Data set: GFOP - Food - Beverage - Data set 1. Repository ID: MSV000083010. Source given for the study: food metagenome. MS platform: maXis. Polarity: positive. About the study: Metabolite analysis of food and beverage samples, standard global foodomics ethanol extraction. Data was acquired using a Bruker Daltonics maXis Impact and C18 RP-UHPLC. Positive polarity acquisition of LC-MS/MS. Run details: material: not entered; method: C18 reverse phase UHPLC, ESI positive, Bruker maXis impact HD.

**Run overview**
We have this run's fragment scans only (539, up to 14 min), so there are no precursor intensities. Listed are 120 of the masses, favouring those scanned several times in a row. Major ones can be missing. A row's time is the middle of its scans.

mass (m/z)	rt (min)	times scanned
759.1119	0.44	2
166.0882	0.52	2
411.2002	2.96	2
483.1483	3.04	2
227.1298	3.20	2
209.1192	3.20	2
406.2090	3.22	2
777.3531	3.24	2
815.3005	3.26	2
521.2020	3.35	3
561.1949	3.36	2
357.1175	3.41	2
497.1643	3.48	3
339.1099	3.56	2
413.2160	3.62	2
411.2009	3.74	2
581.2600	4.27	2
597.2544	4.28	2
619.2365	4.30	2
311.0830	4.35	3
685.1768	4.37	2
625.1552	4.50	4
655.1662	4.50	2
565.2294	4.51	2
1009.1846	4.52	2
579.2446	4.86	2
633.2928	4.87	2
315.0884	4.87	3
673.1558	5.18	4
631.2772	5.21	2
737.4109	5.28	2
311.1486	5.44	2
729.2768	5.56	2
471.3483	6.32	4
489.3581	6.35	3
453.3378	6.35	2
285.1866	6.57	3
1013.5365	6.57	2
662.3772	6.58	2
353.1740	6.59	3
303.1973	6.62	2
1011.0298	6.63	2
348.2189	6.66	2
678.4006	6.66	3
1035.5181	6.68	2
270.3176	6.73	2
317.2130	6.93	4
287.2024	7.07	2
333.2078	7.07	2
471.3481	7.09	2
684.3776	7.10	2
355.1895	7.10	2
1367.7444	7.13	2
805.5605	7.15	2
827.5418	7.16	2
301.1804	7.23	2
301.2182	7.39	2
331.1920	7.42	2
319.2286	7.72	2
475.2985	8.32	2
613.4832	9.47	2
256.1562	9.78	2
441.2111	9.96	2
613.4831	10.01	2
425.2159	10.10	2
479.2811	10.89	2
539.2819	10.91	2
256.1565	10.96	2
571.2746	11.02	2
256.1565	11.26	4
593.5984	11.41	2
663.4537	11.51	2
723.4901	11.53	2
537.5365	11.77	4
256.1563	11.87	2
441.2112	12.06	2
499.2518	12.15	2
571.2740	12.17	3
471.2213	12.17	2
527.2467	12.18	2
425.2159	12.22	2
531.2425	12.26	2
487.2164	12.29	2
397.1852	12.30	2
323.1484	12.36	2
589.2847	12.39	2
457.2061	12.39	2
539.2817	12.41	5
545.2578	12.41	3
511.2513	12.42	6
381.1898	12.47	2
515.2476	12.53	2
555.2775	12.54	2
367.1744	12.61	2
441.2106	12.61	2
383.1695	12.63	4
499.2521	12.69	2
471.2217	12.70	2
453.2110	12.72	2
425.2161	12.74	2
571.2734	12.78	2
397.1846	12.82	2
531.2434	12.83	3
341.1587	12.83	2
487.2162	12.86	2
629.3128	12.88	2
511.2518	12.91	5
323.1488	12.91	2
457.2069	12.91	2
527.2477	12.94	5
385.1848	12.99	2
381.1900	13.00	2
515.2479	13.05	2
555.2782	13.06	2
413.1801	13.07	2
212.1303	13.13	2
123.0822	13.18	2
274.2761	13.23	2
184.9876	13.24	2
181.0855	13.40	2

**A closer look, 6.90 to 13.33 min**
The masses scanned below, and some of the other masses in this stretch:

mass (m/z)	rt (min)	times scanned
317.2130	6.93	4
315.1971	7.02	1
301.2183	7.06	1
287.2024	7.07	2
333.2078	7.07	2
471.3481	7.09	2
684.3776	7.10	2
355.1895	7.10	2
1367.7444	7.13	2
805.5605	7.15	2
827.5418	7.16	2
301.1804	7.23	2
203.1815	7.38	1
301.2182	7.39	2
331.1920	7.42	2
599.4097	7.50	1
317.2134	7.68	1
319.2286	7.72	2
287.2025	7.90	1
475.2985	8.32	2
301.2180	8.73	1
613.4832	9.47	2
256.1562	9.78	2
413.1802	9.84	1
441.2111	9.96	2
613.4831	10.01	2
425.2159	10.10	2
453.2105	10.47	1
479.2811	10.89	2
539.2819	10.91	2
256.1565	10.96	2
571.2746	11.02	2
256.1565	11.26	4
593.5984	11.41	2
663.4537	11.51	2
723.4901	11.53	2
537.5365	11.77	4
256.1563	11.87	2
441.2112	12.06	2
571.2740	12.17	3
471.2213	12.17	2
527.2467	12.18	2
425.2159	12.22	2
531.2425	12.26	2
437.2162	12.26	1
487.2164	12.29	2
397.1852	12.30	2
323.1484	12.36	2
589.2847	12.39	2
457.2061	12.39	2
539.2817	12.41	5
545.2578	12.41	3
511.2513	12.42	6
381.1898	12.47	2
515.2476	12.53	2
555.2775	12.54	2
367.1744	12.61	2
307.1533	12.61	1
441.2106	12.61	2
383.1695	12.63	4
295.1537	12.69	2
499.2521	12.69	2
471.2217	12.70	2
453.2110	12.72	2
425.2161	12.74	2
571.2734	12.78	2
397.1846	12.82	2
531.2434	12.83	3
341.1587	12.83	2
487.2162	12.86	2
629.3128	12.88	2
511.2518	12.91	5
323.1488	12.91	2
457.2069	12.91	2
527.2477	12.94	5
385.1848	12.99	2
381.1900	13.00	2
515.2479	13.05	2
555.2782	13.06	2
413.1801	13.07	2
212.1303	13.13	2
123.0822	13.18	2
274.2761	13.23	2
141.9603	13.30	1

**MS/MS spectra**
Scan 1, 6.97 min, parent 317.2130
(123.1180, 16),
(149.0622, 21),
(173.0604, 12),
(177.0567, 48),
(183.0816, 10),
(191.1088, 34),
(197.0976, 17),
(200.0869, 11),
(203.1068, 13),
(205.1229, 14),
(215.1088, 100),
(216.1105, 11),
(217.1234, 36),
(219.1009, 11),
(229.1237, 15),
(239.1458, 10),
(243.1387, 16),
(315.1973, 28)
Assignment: Likely formula C20H28O3 ([M+H]+, ion C20H29O3+). Confidence 0.73.
Peak assignments: m/z 123.1180 C9H15+; m/z 149.0622 C9H9O2+; m/z 173.0604 C11H9O2+; m/z 177.0567 C10H9O3+; m/z 191.1088 C12H15O2+; m/z 203.1068 C13H15O2+; m/z 205.1229 C13H17O2+; m/z 215.1088 C14H15O2+; m/z 217.1234 C14H17O2+; m/z 229.1237 C15H17O2+ (C5H12O lost); m/z 239.1458 C17H19O+; m/z 243.1387 C16H19O2+ (C4H10O lost)

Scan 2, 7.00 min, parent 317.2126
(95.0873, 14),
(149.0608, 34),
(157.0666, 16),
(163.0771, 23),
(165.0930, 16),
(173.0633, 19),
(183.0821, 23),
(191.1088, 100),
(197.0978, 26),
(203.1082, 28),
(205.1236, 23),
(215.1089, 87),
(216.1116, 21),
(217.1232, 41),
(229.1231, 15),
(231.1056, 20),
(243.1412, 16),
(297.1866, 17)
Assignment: Ion formula C20H29O3+; adduct and structure open. Confidence 1.00.
Peak assignments: m/z 95.0873 C7H11+; m/z 149.0608 C9H9O2+; m/z 157.0666 C11H9O+; m/z 163.0771 C10H11O2+; m/z 165.0930 C10H13O2+; m/z 173.0633 C11H9O2+; m/z 191.1088 C12H15O2+; m/z 203.1082 C13H15O2+; m/z 205.1236 C13H17O2+; m/z 215.1089 C14H15O2+; m/z 217.1232 C14H17O2+; m/z 229.1231 C15H17O2+ (C5H12O lost); m/z 231.1056 C14H15O3+ (C6H14 lost); m/z 243.1412 C16H19O2+ (C4H10O lost)

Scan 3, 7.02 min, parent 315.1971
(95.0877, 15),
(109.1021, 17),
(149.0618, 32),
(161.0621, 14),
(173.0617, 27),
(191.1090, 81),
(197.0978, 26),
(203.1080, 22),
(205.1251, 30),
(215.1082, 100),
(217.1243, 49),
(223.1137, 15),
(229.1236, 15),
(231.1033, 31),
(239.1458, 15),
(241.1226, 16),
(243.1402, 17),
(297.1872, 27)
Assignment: Ion formula C20H27O3+; adduct and structure open. Confidence 1.00.
Peak assignments: m/z 95.0877 C7H11+; m/z 109.1021 C8H13+; m/z 149.0618 C9H9O2+; m/z 161.0621 C10H9O2+; m/z 173.0617 C11H9O2+; m/z 191.1090 C12H15O2+; m/z 197.0978 C14H13O+; m/z 203.1080 C13H15O2+; m/z 205.1251 C13H17O2+; m/z 215.1082 C14H15O2+; m/z 217.1243 C14H17O2+ (C6H10O lost); m/z 229.1236 C15H17O2+ (C5H10O lost); m/z 231.1033 C14H15O3+ (C6H12 lost); m/z 239.1458 C17H19O+ (C3H8O2 lost); m/z 241.1226 C16H17O2+ (C4H10O lost); m/z 243.1402 C16H19O2+ (C4H8O lost); m/z 297.1872 C20H25O2+ (H2O lost)

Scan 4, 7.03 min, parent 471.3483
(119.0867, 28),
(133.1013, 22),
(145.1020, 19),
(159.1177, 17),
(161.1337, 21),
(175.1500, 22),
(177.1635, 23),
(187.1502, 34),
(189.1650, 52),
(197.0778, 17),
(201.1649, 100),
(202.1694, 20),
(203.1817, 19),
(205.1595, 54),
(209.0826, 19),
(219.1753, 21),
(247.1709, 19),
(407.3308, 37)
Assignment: Ion formula C30H47O4+; adduct and structure open. Confidence 1.00. Class: Prenol lipids.
Peak assignments: m/z 119.0867 C9H11+; m/z 133.1013 C10H13+; m/z 145.1020 C11H13+; m/z 159.1177 C12H15+; m/z 161.1337 C12H17+; m/z 175.1500 C13H19+; m/z 177.1635 C13H21+; m/z 187.1502 C14H19+; m/z 189.1650 C14H21+; m/z 201.1649 C15H21+; m/z 203.1817 C15H23+; m/z 205.1595 C14H21O+; m/z 219.1753 C15H23O+; m/z 247.1709 C16H23O2+; m/z 407.3308 C29H43O+ (CH2O2 + H2O lost)

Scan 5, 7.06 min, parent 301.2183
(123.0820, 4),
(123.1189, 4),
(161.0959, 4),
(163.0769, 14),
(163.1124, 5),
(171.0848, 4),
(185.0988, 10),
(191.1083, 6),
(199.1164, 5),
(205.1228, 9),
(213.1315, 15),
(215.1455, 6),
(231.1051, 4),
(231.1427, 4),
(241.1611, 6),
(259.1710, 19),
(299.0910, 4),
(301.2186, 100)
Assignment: Likely formula C20H28O2 ([M+H]+, ion C20H29O2+). Confidence 0.72.
Peak assignments: m/z 123.0820 C8H11O+; m/z 123.1189 C9H15+; m/z 161.0959 C11H13O+; m/z 163.0769 C10H11O2+; m/z 163.1124 C11H15O+; m/z 185.0988 C13H13O+; m/z 191.1083 C12H15O2+; m/z 205.1228 C13H17O2+ (C7H12 lost); m/z 213.1315 C15H17O+ (C5H12O lost); m/z 215.1455 C15H19O+ (C5H10O lost); m/z 231.1427 C15H19O2+ (C5H10 lost); m/z 241.1611 C17H21O+ (C3H8O lost); m/z 259.1710 C17H23O2+ (C3H6 lost); m/z 301.2186 C20H29O2+ precursor
Structure candidates for C20H28O2 [M+H]+, most likely first: Sugiol, CC(C)c1cc2c(cc1O)C1(C)CCCC(C)(C)C1CC2=O: 0.18; CC(C)c1cc2c(cc1O)C(=O)CC1C(C)(C)CCCC21C: 0.09; CC(C)c1c(O)ccc2c1CC(=O)C1C(C)(C)CCCC21C: 0.08; CC(C)c1c(O)ccc2c1CC1OCC3(C)CCCC2(C)C13: 0.05; none of these: 0.60

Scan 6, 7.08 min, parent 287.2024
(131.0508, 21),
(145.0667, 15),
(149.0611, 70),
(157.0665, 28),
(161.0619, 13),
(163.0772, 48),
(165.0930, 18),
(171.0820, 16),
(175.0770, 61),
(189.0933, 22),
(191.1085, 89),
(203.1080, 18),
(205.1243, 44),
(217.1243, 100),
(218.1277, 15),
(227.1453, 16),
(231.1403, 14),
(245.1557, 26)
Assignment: Ion formula C19H27O2+; adduct and structure open. Confidence 1.00.
Peak assignments: m/z 131.0508 C9H7O+; m/z 145.0667 C10H9O+; m/z 149.0611 C9H9O2+; m/z 157.0665 C11H9O+; m/z 161.0619 C10H9O2+; m/z 163.0772 C10H11O2+; m/z 165.0930 C10H13O2+; m/z 171.0820 C12H11O+; m/z 175.0770 C11H11O2+; m/z 189.0933 C12H13O2+ (C7H14 lost); m/z 191.1085 C12H15O2+ (C7H12 lost); m/z 203.1080 C13H15O2+ (C6H12 lost); m/z 205.1243 C13H17O2+ (C6H10 lost); m/z 217.1243 C14H17O2+ (C5H10 lost); m/z 227.1453 C16H19O+ (C3H8O lost); m/z 231.1403 C15H19O2+ (C4H8 lost); m/z 245.1557 C16H21O2+ (C3H6 lost)

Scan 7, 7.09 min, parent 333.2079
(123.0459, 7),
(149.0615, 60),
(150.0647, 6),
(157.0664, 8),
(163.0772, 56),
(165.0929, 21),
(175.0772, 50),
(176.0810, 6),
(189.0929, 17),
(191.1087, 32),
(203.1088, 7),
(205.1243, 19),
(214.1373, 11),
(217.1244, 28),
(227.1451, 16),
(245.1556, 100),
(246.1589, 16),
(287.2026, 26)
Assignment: Tentatively Carnosic acid, CC(C)c1cc2c(c(O)c1O)C1(C(=O)O)CCCC(C)(C)C1CC2 (C20H28O4, [M+H]+). Confidence 0.52.
Peak assignments: m/z 149.0615 C9H9O2+; m/z 157.0664 C11H9O+; m/z 163.0772 C10H11O2+; m/z 165.0929 C10H13O2+; m/z 175.0772 C11H11O2+; m/z 189.0929 C12H13O2+; m/z 191.1087 C12H15O2+; m/z 203.1088 C13H15O2+; m/z 205.1243 C13H17O2+; m/z 217.1244 C14H17O2+; m/z 227.1451 C16H19O+; m/z 245.1556 C16H21O2+ (C4H8O2 lost); m/z 287.2026 C19H27O2+ (CH2O2 lost)
Structure candidates for C20H28O4 [M+H]+, most likely first: Carnosic acid, CC(C)c1cc2c(c(O)c1O)C1(C(=O)O)CCCC(C)(C)C1CC2: 0.52; CC(C)c1cc(O)c2c(c1O)CCC1C(C)(C)CCCC21C(=O)O: 0.09; CC(C)c1cc2c(c(O)c1O)C1(OC=O)CCCC(C)(C)C1CC2: 0.09; none of these: 0.30

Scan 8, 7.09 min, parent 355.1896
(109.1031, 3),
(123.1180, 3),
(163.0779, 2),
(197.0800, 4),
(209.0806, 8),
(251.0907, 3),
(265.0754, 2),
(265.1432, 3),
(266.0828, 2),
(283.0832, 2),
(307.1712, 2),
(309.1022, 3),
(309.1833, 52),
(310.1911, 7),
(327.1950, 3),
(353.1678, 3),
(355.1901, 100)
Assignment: Elutes with scan 7, and together they fit one molecule, C20H28O4, as [M+H]+ there and [M+Na]+ here. [M+Na]+ of C20H28O4; probably Carnosic acid, CC(C)c1cc2c(c(O)c1O)C1(C(=O)O)CCCC(C)(C)C1CC2 or a near isomer. Another ion of the same compound would help confirm this. Confidence 0.78.
Peak assignments: m/z 109.1031 C8H13+; m/z 123.1180 C9H15+; m/z 163.0779 C10H11O2+; m/z 197.0800 C8H14NaO4+; m/z 307.1712 C19H24NaO2+ (CH4O2 lost); m/z 309.1833 C19H26NaO2+ (CH2O2 lost); m/z 327.1950 C19H28NaO3+ (CO lost); m/z 355.1901 C20H28NaO4+ precursor

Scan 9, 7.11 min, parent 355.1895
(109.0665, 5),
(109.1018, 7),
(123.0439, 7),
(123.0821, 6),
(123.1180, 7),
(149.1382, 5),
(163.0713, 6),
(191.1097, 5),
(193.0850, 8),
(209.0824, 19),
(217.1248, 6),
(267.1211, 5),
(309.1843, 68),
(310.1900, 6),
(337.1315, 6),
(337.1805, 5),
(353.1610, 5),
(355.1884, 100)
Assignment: Appears at about the same time as scan 7, and together they fit one molecule, C20H28O4, as [M+H]+ there and [M+Na]+ here. [M+Na]+ of C20H28O4; probably Carnosic acid, CC(C)c1cc2c(c(O)c1O)C1(C(=O)O)CCCC(C)(C)C1CC2 or a near isomer. Confidence 0.76. Class: Prenol lipids. Another ion of the same compound would help confirm this.
Peak assignments: m/z 109.0665 C7H9O+; m/z 109.1018 C8H13+; m/z 123.0821 C8H11O+; m/z 123.1180 C9H15+; m/z 191.1097 C12H15O2+; m/z 193.0850 C9H14NaO3+; m/z 217.1248 C14H17O2+; m/z 309.1843 C19H26NaO2+ (CH2O2 lost); m/z 337.1805 C20H26NaO3+ (H2O lost); m/z 355.1884 C20H28NaO4+ precursor

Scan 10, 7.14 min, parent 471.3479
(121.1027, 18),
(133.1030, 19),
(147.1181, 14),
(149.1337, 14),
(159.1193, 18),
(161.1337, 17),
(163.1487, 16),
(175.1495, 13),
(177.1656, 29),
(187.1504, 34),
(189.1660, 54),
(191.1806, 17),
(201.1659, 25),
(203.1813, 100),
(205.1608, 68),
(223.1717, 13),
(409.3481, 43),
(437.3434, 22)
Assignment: Ion formula C30H47O4+; adduct and structure open. Confidence 1.00.
Peak assignments: m/z 121.1027 C9H13+; m/z 133.1030 C10H13+; m/z 147.1181 C11H15+; m/z 149.1337 C11H17+; m/z 159.1193 C12H15+; m/z 161.1337 C12H17+; m/z 163.1487 C12H19+; m/z 175.1495 C13H19+; m/z 177.1656 C13H21+; m/z 187.1504 C14H19+; m/z 189.1660 C14H21+; m/z 191.1806 C14H23+; m/z 201.1659 C15H21+; m/z 203.1813 C15H23+; m/z 205.1608 C14H21O+; m/z 223.1717 C14H23O2+; m/z 409.3481 C29H45O+ (CH2O3 lost)
Structure candidates for C30H46O4 [M+H]+, most likely first: Gypsogenin, CC1(C)CCC2(C(=O)O)CCC3(C)C(=CCC4C5(C)CCC(O)C(C)(C=O)C5CCC43C)C2C1: 0.08; 2-Hydroxy-3-oxo-12-oleanen-28-oic acid, CC1(C)CCC2(C(=O)O)CCC3(C)C(=CCC4C5(C)CC(O)C(=O)C(C)(C)C5CCC43C)C2C1: 0.06; Lantanolic acid, CC1(C)CCC2(C(=O)O)CCC3(C)C(=CCC4C56CCC(O)(OC5)C(C)(C)C6CCC43C)C2C1: 0.03; none of these: 0.83

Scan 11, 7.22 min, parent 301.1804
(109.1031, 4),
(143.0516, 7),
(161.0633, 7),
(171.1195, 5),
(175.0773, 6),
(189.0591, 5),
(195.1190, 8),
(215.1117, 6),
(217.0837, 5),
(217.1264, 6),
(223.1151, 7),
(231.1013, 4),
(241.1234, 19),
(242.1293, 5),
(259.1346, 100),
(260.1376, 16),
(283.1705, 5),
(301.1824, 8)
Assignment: Likely formula C19H24O3 ([M+H]+, ion C19H25O3+). Confidence 0.92. Class: Prenol lipids.
Peak assignments: m/z 109.1031 C8H13+; m/z 143.0516 C10H7O+; m/z 171.1195 C13H15+; m/z 175.0773 C11H11O2+; m/z 195.1190 C15H15+; m/z 217.1264 C14H17O2+ (C5H8O lost); m/z 223.1151 C16H15O+; m/z 231.1013 C14H15O3+ (C5H10 lost); m/z 241.1234 C16H17O2+ (C3H8O lost); m/z 259.1346 C16H19O3+ (C3H6 lost); m/z 283.1705 C19H23O2+ (H2O lost); m/z 301.1824 C19H25O3+ precursor
Structure candidates for C19H24O3 [M+H]+, most likely first: Sageone, CC(C)c1cc2c(c(O)c1O)C1=C(CC2)C(C)(C)CCC1=O: 0.28; CC(C)C1=C(O)C(=O)C2=C(C=C3C(C)(C)CCCC32C)C1=O: 0.05; CC(C)C1=C(O)C2=C(C(=O)C1=O)C1CCCC(C)(C)C1C=C2: 0.04; none of these: 0.63

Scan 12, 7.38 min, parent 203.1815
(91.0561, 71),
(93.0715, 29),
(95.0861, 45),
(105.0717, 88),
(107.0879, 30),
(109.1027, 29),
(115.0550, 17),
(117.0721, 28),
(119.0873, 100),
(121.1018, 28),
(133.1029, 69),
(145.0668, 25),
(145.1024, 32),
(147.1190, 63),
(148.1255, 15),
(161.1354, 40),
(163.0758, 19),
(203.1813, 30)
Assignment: Ion formula C15H23+; adduct and structure open. Confidence 0.92.
Peak assignments: m/z 91.0561 C7H7+; m/z 93.0715 C7H9+; m/z 95.0861 C7H11+; m/z 105.0717 C8H9+ (C7H14 lost); m/z 107.0879 C8H11+ (C7H12 lost); m/z 109.1027 C8H13+ (C7H10 lost); m/z 117.0721 C9H9+ (C6H14 lost); m/z 119.0873 C9H11+ (C6H12 lost); m/z 121.1018 C9H13+ (C6H10 lost); m/z 133.1029 C10H13+ (C5H10 lost); m/z 145.1024 C11H13+ (C4H10 lost); m/z 147.1190 C11H15+ (C4H8 lost); m/z 161.1354 C12H17+ (C3H6 lost); m/z 203.1813 C15H23+ precursor

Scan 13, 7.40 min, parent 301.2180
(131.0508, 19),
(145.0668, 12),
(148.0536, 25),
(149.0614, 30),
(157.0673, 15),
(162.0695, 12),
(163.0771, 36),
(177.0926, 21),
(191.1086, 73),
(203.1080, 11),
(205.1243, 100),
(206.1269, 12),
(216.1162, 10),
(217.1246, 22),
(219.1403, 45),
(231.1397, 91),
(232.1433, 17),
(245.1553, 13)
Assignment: Ion formula C20H29O2+; adduct and structure open. Confidence 1.00.
Peak assignments: m/z 131.0508 C9H7O+; m/z 145.0668 C10H9O+; m/z 149.0614 C9H9O2+; m/z 157.0673 C11H9O+; m/z 163.0771 C10H11O2+; m/z 177.0926 C11H13O2+; m/z 191.1086 C12H15O2+; m/z 203.1080 C13H15O2+ (C7H14 lost); m/z 205.1243 C13H17O2+ (C7H12 lost); m/z 217.1246 C14H17O2+ (C6H12 lost); m/z 219.1403 C14H19O2+ (C6H10 lost); m/z 231.1397 C15H19O2+ (C5H10 lost); m/z 245.1553 C16H21O2+ (C4H8 lost)
Structure candidates for C20H28O2 [M+H]+, most likely first: C=C(C)c1cc2c(c(OC)c1O)C1(C)CCCC(C)(C)C1C2: 0.09; COc1c(C(C)C)cc2c(c1O)C1=C(CC2)C(C)(C)CCC1 (in silico): 0.03; none of these: 0.88

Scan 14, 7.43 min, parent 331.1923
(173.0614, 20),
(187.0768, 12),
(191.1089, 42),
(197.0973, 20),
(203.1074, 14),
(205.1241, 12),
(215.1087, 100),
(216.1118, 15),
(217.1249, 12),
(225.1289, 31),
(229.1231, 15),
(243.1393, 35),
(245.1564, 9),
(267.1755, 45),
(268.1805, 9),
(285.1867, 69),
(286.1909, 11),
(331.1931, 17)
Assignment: Tentatively Carnosol, CC(C)c1cc2c(c(O)c1O)C13CCCC(C)(C)C1CC2OC3=O (C20H26O4, [M+H]+). Confidence 0.64. Class: Prenol lipids.
Peak assignments: m/z 173.0614 C11H9O2+; m/z 187.0768 C12H11O2+; m/z 191.1089 C12H15O2+; m/z 197.0973 C14H13O+; m/z 203.1074 C13H15O2+; m/z 205.1241 C13H17O2+; m/z 215.1087 C14H15O2+; m/z 217.1249 C14H17O2+; m/z 225.1289 C16H17O+; m/z 229.1231 C15H17O2+; m/z 243.1393 C16H19O2+ (C4H8O2 lost); m/z 245.1564 C16H21O2+ (C4H6O2 lost); m/z 267.1755 C19H23O+ (CH2O2 + H2O lost); m/z 285.1867 C19H25O2+ (CH2O2 lost); m/z 331.1931 C20H27O4+ precursor
Structure candidates for C20H26O4 [M+H]+, most likely first: Carnosol, CC(C)c1cc2c(c(O)c1O)C13CCCC(C)(C)C1CC2OC3=O: 0.64; CC(C)c1cc2c(c(O)c1O)C1C3CCC(C)(C)C1CC2OC3=O: 0.05; CC(C)c1cc(O)c2c(c1O)C1CC3C(C)(C)CCCC23C(=O)O1: 0.04; CC(C)C1=CC(=O)C2=C(CCC3C(C)(C)CCCC23C(=O)O)C1=O: 0.03; none of these: 0.24

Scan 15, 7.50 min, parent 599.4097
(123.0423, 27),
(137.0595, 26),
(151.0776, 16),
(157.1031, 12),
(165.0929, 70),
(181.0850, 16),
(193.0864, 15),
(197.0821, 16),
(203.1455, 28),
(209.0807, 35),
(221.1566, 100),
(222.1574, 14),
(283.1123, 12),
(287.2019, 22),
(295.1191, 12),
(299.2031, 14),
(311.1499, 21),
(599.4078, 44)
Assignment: Tentative composition C40H55O4+. This scan alone may not settle the call. Confidence 0.60.
Peak assignments: m/z 151.0776 C9H11O2+; m/z 157.1031 C12H13+; m/z 165.0929 C10H13O2+; m/z 193.0864 C11H13O3+; m/z 197.0821 C10H13O4+; m/z 203.1455 C14H19O+; m/z 221.1566 C14H21O2+; m/z 283.1123 C21H15O+; m/z 287.2019 C19H27O2+; m/z 299.2031 C20H27O2+

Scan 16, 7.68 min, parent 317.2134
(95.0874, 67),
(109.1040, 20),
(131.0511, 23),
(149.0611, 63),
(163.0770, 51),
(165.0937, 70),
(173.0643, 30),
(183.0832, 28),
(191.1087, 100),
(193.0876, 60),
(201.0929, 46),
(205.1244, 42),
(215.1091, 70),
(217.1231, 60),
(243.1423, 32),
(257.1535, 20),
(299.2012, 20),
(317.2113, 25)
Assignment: Ion formula C20H29O3+; adduct and structure open. Confidence 1.00.
Peak assignments: m/z 95.0874 C7H11+; m/z 109.1040 C8H13+; m/z 131.0511 C9H7O+; m/z 149.0611 C9H9O2+; m/z 163.0770 C10H11O2+; m/z 165.0937 C10H13O2+; m/z 191.1087 C12H15O2+; m/z 193.0876 C11H13O3+; m/z 201.0929 C13H13O2+; m/z 205.1244 C13H17O2+; m/z 215.1091 C14H15O2+; m/z 217.1231 C14H17O2+; m/z 243.1423 C16H19O2+ (C4H10O lost); m/z 257.1535 C17H21O2+ (C3H8O lost); m/z 299.2012 C20H27O2+ (H2O lost); m/z 317.2113 C20H29O3+ precursor

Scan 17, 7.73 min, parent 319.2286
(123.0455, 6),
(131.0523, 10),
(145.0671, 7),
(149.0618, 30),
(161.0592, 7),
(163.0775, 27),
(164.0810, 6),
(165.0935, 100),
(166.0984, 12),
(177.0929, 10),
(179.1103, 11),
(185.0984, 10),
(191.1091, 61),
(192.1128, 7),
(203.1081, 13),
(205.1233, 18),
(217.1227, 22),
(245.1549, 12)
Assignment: Likely formula C20H30O3 ([M+H]+, ion C20H31O3+). Confidence 0.72.
Peak assignments: m/z 131.0523 C9H7O+; m/z 145.0671 C10H9O+; m/z 149.0618 C9H9O2+; m/z 163.0775 C10H11O2+; m/z 165.0935 C10H13O2+; m/z 177.0929 C11H13O2+; m/z 179.1103 C11H15O2+; m/z 191.1091 C12H15O2+; m/z 203.1081 C13H15O2+; m/z 205.1233 C13H17O2+; m/z 217.1227 C14H17O2+; m/z 245.1549 C16H21O2+ (C4H10O lost)

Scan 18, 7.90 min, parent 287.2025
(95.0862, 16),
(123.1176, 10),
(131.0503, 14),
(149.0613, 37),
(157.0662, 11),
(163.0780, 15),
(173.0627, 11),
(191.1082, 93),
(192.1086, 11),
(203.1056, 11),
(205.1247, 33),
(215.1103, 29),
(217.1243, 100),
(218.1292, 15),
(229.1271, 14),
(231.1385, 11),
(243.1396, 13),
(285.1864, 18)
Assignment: Ion formula C19H27O2+; adduct and structure open. Confidence 1.00.
Peak assignments: m/z 95.0862 C7H11+; m/z 123.1176 C9H15+; m/z 131.0503 C9H7O+; m/z 149.0613 C9H9O2+; m/z 157.0662 C11H9O+; m/z 163.0780 C10H11O2+; m/z 173.0627 C11H9O2+; m/z 191.1082 C12H15O2+ (C7H12 lost); m/z 205.1247 C13H17O2+ (C6H10 lost); m/z 215.1103 C14H15O2+ (C5H12 lost); m/z 217.1243 C14H17O2+ (C5H10 lost); m/z 229.1271 C15H17O2+ (C4H10 lost); m/z 231.1385 C15H19O2+ (C4H8 lost); m/z 243.1396 C16H19O2+ (C3H8 lost)

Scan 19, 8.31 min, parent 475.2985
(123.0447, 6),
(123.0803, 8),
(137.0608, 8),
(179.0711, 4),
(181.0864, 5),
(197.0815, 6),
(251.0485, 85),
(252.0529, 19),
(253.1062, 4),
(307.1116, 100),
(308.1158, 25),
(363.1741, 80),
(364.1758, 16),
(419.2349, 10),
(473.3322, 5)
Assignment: Likely formula C28H43O4P ([M+H]+, ion C28H44O4P+). Confidence 0.88.
Peak assignments: m/z 123.0803 C8H11O+; m/z 251.0485 C12H12O4P+; m/z 307.1116 C16H20O4P+; m/z 363.1741 C20H28O4P+; m/z 419.2349 C24H36O4P+ (C4H8 lost)

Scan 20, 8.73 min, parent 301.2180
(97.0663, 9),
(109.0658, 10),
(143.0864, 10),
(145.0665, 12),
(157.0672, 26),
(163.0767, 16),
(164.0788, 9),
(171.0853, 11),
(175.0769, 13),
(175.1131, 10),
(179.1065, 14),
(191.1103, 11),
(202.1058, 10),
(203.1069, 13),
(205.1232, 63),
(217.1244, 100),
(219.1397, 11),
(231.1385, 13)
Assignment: Tentative composition C20H29O2+. Confidence 0.79.
Peak assignments: m/z 97.0663 C6H9O+; m/z 109.0658 C7H9O+; m/z 143.0864 C11H11+; m/z 145.0665 C10H9O+; m/z 157.0672 C11H9O+; m/z 163.0767 C10H11O2+; m/z 175.0769 C11H11O2+; m/z 175.1131 C12H15O+; m/z 179.1065 C11H15O2+; m/z 191.1103 C12H15O2+; m/z 203.1069 C13H15O2+ (C7H14 lost); m/z 205.1232 C13H17O2+ (C7H12 lost); m/z 217.1244 C14H17O2+ (C6H12 lost); m/z 219.1397 C14H19O2+ (C6H10 lost); m/z 231.1385 C15H19O2+ (C5H10 lost)
Structure candidates for C20H28O2 [M+H]+, most likely first: Butyl-delta(9)-tetrahydrocannabinol, CCCCc1cc(O)c2c(c1)OC(C)(C)C1CCC(C)=CC21: 0.07; C=C(C)C1CCC2CC1c1c(O)cc(CCCCC)cc1O2: 0.05; none of these: 0.88

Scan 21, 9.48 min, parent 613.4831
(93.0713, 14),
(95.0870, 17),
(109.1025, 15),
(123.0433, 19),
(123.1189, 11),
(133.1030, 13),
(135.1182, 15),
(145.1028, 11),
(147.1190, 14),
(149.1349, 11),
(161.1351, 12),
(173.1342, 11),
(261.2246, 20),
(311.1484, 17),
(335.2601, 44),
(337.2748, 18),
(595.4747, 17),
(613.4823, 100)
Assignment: Likely formula C39H64O5 ([M+H]+, ion C39H65O5+). Confidence 0.91.
Peak assignments: m/z 93.0713 C7H9+; m/z 95.0870 C7H11+; m/z 109.1025 C8H13+; m/z 123.1189 C9H15+; m/z 133.1030 C10H13+; m/z 135.1182 C10H15+; m/z 145.1028 C11H13+; m/z 147.1190 C11H15+; m/z 149.1349 C11H17+; m/z 161.1351 C12H17+; m/z 173.1342 C13H17+; m/z 261.2246 C18H29O+; m/z 335.2601 C21H35O3+; m/z 337.2748 C21H37O3+; m/z 595.4747 C39H63O4+ (H2O lost); m/z 613.4823 C39H65O5+ precursor

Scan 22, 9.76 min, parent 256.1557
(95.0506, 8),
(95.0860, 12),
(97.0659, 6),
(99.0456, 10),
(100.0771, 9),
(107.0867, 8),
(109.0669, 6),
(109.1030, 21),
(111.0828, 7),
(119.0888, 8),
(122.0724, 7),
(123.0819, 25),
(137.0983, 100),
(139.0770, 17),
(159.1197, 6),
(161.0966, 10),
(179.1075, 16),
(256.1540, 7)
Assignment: Ion formula C13H22NO4+; adduct and structure open. Confidence 0.97.
Peak assignments: m/z 95.0506 C6H7O+; m/z 95.0860 C7H11+; m/z 97.0659 C6H9O+; m/z 99.0456 C5H7O2+; m/z 100.0771 C5H10NO+; m/z 107.0867 C8H11+; m/z 109.0669 C7H9O+; m/z 109.1030 C8H13+; m/z 111.0828 C7H11O+; m/z 123.0819 C8H11O+; m/z 137.0983 C9H13O+; m/z 139.0770 C8H11O2+; m/z 159.1197 C12H15+; m/z 161.0966 C11H13O+; m/z 179.1075 C11H15O2+ (C2H7NO2 lost); m/z 256.1540 C13H22NO4+ precursor

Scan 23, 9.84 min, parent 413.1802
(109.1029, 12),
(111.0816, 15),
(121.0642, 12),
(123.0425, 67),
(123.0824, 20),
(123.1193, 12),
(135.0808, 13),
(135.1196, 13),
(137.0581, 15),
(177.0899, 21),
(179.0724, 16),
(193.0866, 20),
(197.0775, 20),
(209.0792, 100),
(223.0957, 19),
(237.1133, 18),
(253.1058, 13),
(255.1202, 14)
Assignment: Tentative composition C20H29O9+.

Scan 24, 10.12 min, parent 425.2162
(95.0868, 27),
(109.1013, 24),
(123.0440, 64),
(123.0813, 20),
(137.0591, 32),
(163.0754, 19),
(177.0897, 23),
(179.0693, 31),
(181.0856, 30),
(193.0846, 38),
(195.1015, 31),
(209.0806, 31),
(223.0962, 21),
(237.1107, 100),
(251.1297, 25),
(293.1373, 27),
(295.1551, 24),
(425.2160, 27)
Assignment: Likely formula C20H34O8 ([M+Na]+, ion C20H34NaO8+). Confidence 0.85.
Peak assignments: m/z 95.0868 C7H11+; m/z 123.0813 C8H11O+; m/z 177.0897 C9H14NaO2+; m/z 179.0693 C8H12NaO3+; m/z 193.0846 C9H14NaO3+; m/z 293.1373 C14H22NaO5+; m/z 425.2160 C20H34NaO8+ precursor

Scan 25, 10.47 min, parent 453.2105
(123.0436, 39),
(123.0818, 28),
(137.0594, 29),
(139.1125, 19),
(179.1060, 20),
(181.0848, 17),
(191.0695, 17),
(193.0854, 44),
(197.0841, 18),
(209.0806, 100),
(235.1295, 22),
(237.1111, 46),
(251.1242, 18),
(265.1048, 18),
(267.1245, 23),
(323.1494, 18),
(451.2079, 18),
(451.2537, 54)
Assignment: Likely formula C21H34O9 ([M+Na]+, ion C21H34NaO9+). Confidence 0.71.
Peak assignments: m/z 123.0818 C8H11O+; m/z 179.1060 C9H16NaO2+; m/z 181.0848 C8H14NaO3+; m/z 191.0695 C9H12NaO3+; m/z 193.0854 C9H14NaO3+; m/z 197.0841 C10H13O4+; m/z 265.1048 C12H18NaO5+

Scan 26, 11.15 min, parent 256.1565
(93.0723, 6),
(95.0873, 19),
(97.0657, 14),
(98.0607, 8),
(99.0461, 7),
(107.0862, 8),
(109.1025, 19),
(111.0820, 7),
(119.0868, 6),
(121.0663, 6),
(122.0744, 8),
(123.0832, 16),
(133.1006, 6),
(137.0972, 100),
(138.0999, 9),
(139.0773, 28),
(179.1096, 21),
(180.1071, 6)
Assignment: Ion formula C13H22NO4+; adduct and structure open. Confidence 0.97.
Peak assignments: m/z 93.0723 C7H9+; m/z 95.0873 C7H11+; m/z 97.0657 C6H9O+; m/z 98.0607 C5H8NO+; m/z 99.0461 C5H7O2+; m/z 107.0862 C8H11+; m/z 109.1025 C8H13+; m/z 111.0820 C7H11O+; m/z 119.0868 C9H11+; m/z 121.0663 C8H9O+; m/z 123.0832 C8H11O+; m/z 133.1006 C10H13+; m/z 137.0972 C9H13O+; m/z 139.0773 C8H11O2+; m/z 179.1096 C11H15O2+ (C2H7NO2 lost)

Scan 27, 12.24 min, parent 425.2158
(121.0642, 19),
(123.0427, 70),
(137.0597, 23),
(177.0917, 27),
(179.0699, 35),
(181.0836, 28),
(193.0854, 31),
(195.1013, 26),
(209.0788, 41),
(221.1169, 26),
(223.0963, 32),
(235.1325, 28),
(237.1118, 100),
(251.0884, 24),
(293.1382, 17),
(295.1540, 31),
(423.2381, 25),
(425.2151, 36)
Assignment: Likely formula C20H34O8 ([M+Na]+, ion C20H34NaO8+). Confidence 0.90.
Peak assignments: m/z 181.0836 C8H14NaO3+; m/z 193.0854 C9H14NaO3+; m/z 293.1382 C14H22NaO5+; m/z 425.2151 C20H34NaO8+ precursor

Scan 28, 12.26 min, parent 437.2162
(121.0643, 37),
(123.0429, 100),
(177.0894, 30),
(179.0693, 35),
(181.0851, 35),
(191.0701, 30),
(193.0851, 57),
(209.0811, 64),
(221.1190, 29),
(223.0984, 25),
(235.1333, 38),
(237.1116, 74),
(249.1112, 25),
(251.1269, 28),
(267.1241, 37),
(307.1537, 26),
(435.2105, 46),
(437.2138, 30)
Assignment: Likely formula C21H34O8 ([M+Na]+, ion C21H34NaO8+). Confidence 0.90.
Peak assignments: m/z 177.0894 C9H14NaO2+; m/z 179.0693 C8H12NaO3+; m/z 181.0851 C8H14NaO3+; m/z 193.0851 C9H14NaO3+; m/z 249.1112 C12H18NaO4+; m/z 251.1269 C12H20NaO4+; m/z 437.2138 C21H34NaO8+ precursor

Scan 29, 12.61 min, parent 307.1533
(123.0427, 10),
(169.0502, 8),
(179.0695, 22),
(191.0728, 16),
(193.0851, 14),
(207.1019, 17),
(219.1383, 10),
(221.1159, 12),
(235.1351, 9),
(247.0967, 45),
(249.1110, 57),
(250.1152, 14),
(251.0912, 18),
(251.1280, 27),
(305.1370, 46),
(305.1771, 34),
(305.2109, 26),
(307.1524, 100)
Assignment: Tentative composition C15H24NaO5+. This scan alone may not settle the call. Confidence 0.67.
Peak assignments: m/z 179.0695 C8H12NaO3+; m/z 193.0851 C9H14NaO3+; m/z 221.1159 C11H18NaO3+ (C4H6O2 lost); m/z 247.0967 C12H16NaO4+ (C3H8O lost); m/z 249.1110 C12H18NaO4+ (C3H6O lost); m/z 251.0912 C11H16NaO5+ (C4H8 lost); m/z 307.1524 C15H24NaO5+ precursor

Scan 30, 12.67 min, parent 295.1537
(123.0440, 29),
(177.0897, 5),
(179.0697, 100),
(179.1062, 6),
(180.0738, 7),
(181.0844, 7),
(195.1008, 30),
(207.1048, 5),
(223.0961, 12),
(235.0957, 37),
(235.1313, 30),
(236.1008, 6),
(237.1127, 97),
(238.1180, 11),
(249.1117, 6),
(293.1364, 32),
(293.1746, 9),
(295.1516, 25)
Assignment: Tentative composition C14H24NaO5+. Confidence 0.80.
Peak assignments: m/z 177.0897 C9H14NaO2+; m/z 179.0697 C8H12NaO3+; m/z 179.1062 C9H16NaO2+; m/z 181.0844 C8H14NaO3+; m/z 195.1008 C9H16NaO3+; m/z 207.1048 C12H15O3+; m/z 235.0957 C11H16NaO4+ (C3H8O lost); m/z 235.1313 C12H20NaO3+ (C2H4O2 lost); m/z 249.1117 C12H18NaO4+ (C2H6O lost); m/z 295.1516 C14H24NaO5+ precursor
Structure candidates for C14H24O5 [M+Na]+, most likely first: 1,2-bis[(4S)-2,2-dimethyl-1,3-dioxolan-4-yl]but-3-en-2-ol, C=CC(O)(CC1COC(C)(C)O1)C1COC(C)(C)O1: 0.16; none of these: 0.84

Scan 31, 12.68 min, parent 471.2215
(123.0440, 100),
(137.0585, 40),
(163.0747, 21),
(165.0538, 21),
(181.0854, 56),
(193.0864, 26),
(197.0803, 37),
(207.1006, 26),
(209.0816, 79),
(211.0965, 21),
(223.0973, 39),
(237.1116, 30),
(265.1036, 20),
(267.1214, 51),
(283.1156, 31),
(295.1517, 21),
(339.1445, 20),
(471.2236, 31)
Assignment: Tentative composition C21H36NaO10+. Another ion of the same compound would help confirm this. Confidence 0.66.
Peak assignments: m/z 163.0747 C8H12NaO2+; m/z 165.0538 C7H10NaO3+; m/z 181.0854 C8H14NaO3+; m/z 197.0803 C8H14NaO4+; m/z 207.1006 C10H16NaO3+; m/z 267.1214 C12H20NaO5+; m/z 283.1156 C12H20NaO6+; m/z 295.1517 C14H24NaO5+; m/z 339.1445 C15H24NaO7+; m/z 471.2236 C21H36NaO10+ precursor

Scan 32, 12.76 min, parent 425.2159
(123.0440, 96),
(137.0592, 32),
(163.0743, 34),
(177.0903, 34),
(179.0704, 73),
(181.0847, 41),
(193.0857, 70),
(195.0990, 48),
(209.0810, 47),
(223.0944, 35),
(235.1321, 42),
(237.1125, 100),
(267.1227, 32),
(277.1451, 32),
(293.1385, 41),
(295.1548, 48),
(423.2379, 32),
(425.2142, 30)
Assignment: Likely formula C20H34O8 ([M+Na]+, ion C20H34NaO8+). Confidence 0.89.
Peak assignments: m/z 163.0743 C8H12NaO2+; m/z 177.0903 C9H14NaO2+; m/z 181.0847 C8H14NaO3+; m/z 195.0990 C9H16NaO3+; m/z 223.0944 C10H16NaO4+; m/z 235.1321 C12H20NaO3+; m/z 277.1451 C14H22NaO4+; m/z 293.1385 C14H22NaO5+; m/z 425.2142 C20H34NaO8+ precursor

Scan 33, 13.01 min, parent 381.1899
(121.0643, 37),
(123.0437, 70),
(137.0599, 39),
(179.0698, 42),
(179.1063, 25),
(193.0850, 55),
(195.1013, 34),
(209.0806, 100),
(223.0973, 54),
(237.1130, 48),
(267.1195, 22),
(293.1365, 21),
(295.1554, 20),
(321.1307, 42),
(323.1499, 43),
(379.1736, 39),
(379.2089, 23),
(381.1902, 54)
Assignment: Likely formula C18H30O7 ([M+Na]+, ion C18H30NaO7+). This scan alone may not settle the call. Confidence 0.78.
Peak assignments: m/z 179.0698 C8H12NaO3+; m/z 193.0850 C9H14NaO3+; m/z 293.1365 C14H22NaO5+ (C4H8O2 lost); m/z 321.1307 C15H22NaO6+ (C3H8O lost); m/z 381.1902 C18H30NaO7+ precursor

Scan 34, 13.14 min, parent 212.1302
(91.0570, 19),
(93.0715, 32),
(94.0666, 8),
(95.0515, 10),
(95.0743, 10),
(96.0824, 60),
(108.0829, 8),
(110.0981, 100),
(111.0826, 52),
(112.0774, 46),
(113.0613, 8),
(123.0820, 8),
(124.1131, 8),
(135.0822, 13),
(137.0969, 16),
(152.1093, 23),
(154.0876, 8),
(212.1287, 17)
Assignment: Ion formula C11H18NO3+; adduct and structure open. Confidence 0.99.
Peak assignments: m/z 91.0570 C7H7+; m/z 93.0715 C7H9+; m/z 94.0666 C6H8N+; m/z 95.0515 C6H7O+; m/z 96.0824 C6H10N+; m/z 108.0829 C7H10N+; m/z 110.0981 C7H12N+; m/z 111.0826 C7H11O+; m/z 112.0774 C6H10NO+; m/z 113.0613 C6H9O2+ (C5H9NO lost); m/z 123.0820 C8H11O+ (C3H7NO2 lost); m/z 124.1131 C8H14N+ (C3H4O3 lost); m/z 135.0822 C9H11O+ (C2H7NO2 lost); m/z 137.0969 C9H13O+ (C2H5NO2 lost); m/z 152.1093 C9H14NO+ (C2H4O2 lost); m/z 154.0876 C8H12NO2+ (C3H6O lost); m/z 212.1287 C11H18NO3+ precursor

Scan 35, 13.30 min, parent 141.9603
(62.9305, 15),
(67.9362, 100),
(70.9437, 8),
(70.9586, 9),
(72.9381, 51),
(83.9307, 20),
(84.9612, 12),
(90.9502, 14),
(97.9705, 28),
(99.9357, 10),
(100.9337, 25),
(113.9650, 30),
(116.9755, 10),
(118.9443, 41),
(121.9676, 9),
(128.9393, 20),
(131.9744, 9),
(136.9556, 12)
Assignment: Reads as inorganic or metal-containing ion. Confidence 0.80.

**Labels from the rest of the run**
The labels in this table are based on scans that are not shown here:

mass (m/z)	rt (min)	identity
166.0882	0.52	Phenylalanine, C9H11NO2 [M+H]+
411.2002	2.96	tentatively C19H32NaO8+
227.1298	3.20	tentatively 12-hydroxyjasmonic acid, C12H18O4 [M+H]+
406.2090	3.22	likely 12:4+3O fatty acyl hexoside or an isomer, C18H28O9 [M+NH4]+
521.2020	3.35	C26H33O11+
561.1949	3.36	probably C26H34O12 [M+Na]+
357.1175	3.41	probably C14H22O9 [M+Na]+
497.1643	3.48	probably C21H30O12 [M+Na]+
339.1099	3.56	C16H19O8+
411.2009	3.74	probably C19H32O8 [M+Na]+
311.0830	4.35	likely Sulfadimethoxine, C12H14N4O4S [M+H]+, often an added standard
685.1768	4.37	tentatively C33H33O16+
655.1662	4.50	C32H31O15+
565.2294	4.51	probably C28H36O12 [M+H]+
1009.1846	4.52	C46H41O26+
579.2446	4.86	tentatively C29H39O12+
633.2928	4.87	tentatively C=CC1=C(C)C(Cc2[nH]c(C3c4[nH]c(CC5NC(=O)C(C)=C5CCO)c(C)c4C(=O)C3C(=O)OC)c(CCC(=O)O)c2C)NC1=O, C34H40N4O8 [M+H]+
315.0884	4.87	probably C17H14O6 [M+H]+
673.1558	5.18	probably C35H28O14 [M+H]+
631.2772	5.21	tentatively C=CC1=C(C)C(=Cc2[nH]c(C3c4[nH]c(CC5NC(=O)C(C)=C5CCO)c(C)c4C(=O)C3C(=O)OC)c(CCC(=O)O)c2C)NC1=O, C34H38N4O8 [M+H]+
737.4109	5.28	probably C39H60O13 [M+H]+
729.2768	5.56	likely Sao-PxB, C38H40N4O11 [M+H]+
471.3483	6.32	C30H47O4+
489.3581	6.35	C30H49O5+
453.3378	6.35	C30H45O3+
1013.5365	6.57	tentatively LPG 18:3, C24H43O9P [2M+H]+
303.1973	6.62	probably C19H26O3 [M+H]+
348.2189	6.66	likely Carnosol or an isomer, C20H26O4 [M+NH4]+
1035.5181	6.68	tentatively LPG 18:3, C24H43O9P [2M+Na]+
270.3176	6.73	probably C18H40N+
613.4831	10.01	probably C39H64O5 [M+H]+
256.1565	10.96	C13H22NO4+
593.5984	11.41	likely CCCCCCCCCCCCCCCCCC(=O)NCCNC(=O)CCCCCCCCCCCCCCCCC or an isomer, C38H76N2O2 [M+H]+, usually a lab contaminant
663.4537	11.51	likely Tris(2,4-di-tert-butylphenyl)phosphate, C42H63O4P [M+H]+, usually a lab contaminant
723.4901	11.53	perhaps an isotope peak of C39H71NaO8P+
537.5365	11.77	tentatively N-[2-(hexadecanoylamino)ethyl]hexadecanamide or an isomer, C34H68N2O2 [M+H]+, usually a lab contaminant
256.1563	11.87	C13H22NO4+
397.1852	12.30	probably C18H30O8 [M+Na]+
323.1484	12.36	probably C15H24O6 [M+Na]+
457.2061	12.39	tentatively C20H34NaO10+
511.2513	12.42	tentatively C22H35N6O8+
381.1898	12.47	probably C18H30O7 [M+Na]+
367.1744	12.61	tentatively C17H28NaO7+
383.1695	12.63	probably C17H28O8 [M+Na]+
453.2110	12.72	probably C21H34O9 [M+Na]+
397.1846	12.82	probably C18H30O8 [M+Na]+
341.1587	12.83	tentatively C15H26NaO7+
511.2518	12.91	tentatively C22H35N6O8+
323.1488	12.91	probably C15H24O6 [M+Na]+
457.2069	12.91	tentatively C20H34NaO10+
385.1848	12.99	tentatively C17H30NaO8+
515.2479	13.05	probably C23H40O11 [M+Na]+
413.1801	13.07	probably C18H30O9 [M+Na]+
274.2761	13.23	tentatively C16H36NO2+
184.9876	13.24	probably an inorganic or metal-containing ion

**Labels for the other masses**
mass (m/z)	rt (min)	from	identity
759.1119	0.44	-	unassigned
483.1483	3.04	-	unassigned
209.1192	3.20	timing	probably [M+H-H2O]+ of the molecule that gives 227.1298 (tentatively 12-hydroxyjasmonic acid)
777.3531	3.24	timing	probably [2M+H]+ of the molecule that gives 406.2090 (likely 12:4+3O fatty acyl hexoside or an isomer)
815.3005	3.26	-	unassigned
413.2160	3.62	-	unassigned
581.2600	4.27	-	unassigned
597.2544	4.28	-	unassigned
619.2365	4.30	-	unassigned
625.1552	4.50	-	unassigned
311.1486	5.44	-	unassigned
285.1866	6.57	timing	probably [M+H-H2O]+ of the molecule that gives 303.1973 (C19H26O3)
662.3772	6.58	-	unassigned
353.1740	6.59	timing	probably [M+Na]+ of the molecule that gives 348.2189 (likely Carnosol or an isomer)
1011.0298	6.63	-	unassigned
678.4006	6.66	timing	probably [2M+NH4]+ of the molecule that gives 348.2189 (likely Carnosol or an isomer)
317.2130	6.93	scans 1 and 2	probably C20H28O3 [M+H]+
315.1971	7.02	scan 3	C20H27O3+
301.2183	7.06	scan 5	probably C20H28O2 [M+H]+
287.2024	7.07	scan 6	C19H27O2+
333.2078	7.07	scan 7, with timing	probably [M+H]+ of the molecule that gives 355.1895 (likely Carnosic acid or an isomer)
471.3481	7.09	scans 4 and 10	C30H47O4+
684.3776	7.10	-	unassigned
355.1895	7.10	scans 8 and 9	likely Carnosic acid or an isomer, C20H28O4 [M+Na]+
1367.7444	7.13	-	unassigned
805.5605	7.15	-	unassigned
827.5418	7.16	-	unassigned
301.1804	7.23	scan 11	probably C19H24O3 [M+H]+
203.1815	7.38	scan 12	C15H23+
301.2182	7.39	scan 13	C20H29O2+
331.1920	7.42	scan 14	tentatively Carnosol, C20H26O4 [M+H]+
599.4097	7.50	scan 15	tentatively C40H55O4+
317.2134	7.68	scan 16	C20H29O3+
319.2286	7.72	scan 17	probably C20H30O3 [M+H]+
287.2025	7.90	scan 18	C19H27O2+
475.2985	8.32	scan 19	probably C28H43O4P [M+H]+
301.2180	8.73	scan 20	tentatively C20H29O2+
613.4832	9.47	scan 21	probably C39H64O5 [M+H]+
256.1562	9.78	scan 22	C13H22NO4+
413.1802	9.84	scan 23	tentatively C20H29O9+
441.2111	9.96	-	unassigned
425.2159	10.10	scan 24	probably C20H34O8 [M+Na]+
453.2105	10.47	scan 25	probably C21H34O9 [M+Na]+
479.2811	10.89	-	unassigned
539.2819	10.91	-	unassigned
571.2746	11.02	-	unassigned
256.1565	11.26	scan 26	C13H22NO4+
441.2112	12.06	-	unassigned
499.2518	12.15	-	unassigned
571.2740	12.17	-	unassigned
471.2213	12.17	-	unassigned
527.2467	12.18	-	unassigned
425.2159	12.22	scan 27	probably C20H34O8 [M+Na]+
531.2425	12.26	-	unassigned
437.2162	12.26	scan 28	probably C21H34O8 [M+Na]+
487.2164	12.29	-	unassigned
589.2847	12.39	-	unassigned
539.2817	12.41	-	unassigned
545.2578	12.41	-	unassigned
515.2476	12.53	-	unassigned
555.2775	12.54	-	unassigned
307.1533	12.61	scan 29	tentatively C15H24NaO5+
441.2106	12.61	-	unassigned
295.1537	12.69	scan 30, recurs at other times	tentatively C14H24NaO5+ (perhaps background, or a peak's tail)
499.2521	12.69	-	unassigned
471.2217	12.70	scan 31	tentatively C21H36NaO10+
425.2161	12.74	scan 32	probably C20H34O8 [M+Na]+
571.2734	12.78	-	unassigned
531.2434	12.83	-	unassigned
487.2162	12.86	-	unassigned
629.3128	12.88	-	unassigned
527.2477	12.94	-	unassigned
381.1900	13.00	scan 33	probably C18H30O7 [M+Na]+
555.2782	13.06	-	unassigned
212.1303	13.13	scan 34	C11H18NO3+
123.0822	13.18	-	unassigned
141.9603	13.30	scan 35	probably an inorganic or metal-containing ion
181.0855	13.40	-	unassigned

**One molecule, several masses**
- At 3.20 min, 2 masses probably come from one molecule, tentatively 12-hydroxyjasmonic acid (C12H18O4): 227.1298 [M+H]+ and 209.1192 [M+H-H2O]+.
- At 3.22 min, 2 masses probably come from one molecule, likely 12:4+3O fatty acyl hexoside or an isomer (C18H28O9): 406.2090 [M+NH4]+ and 777.3531 [2M+H]+.
- At 6.62 min, 2 masses probably come from one molecule, C19H26O3: 303.1973 [M+H]+ and 285.1866 [M+H-H2O]+.
- At 6.66 min, 3 masses probably come from one molecule, likely Carnosol or an isomer (C20H26O4): 348.2189 [M+NH4]+, 353.1740 [M+Na]+ and 678.4006 [2M+NH4]+.
- At 7.10 min, 2 masses probably come from one molecule, likely Carnosic acid or an isomer (C20H28O4): 355.1895 [M+Na]+ and 333.2078 [M+H]+.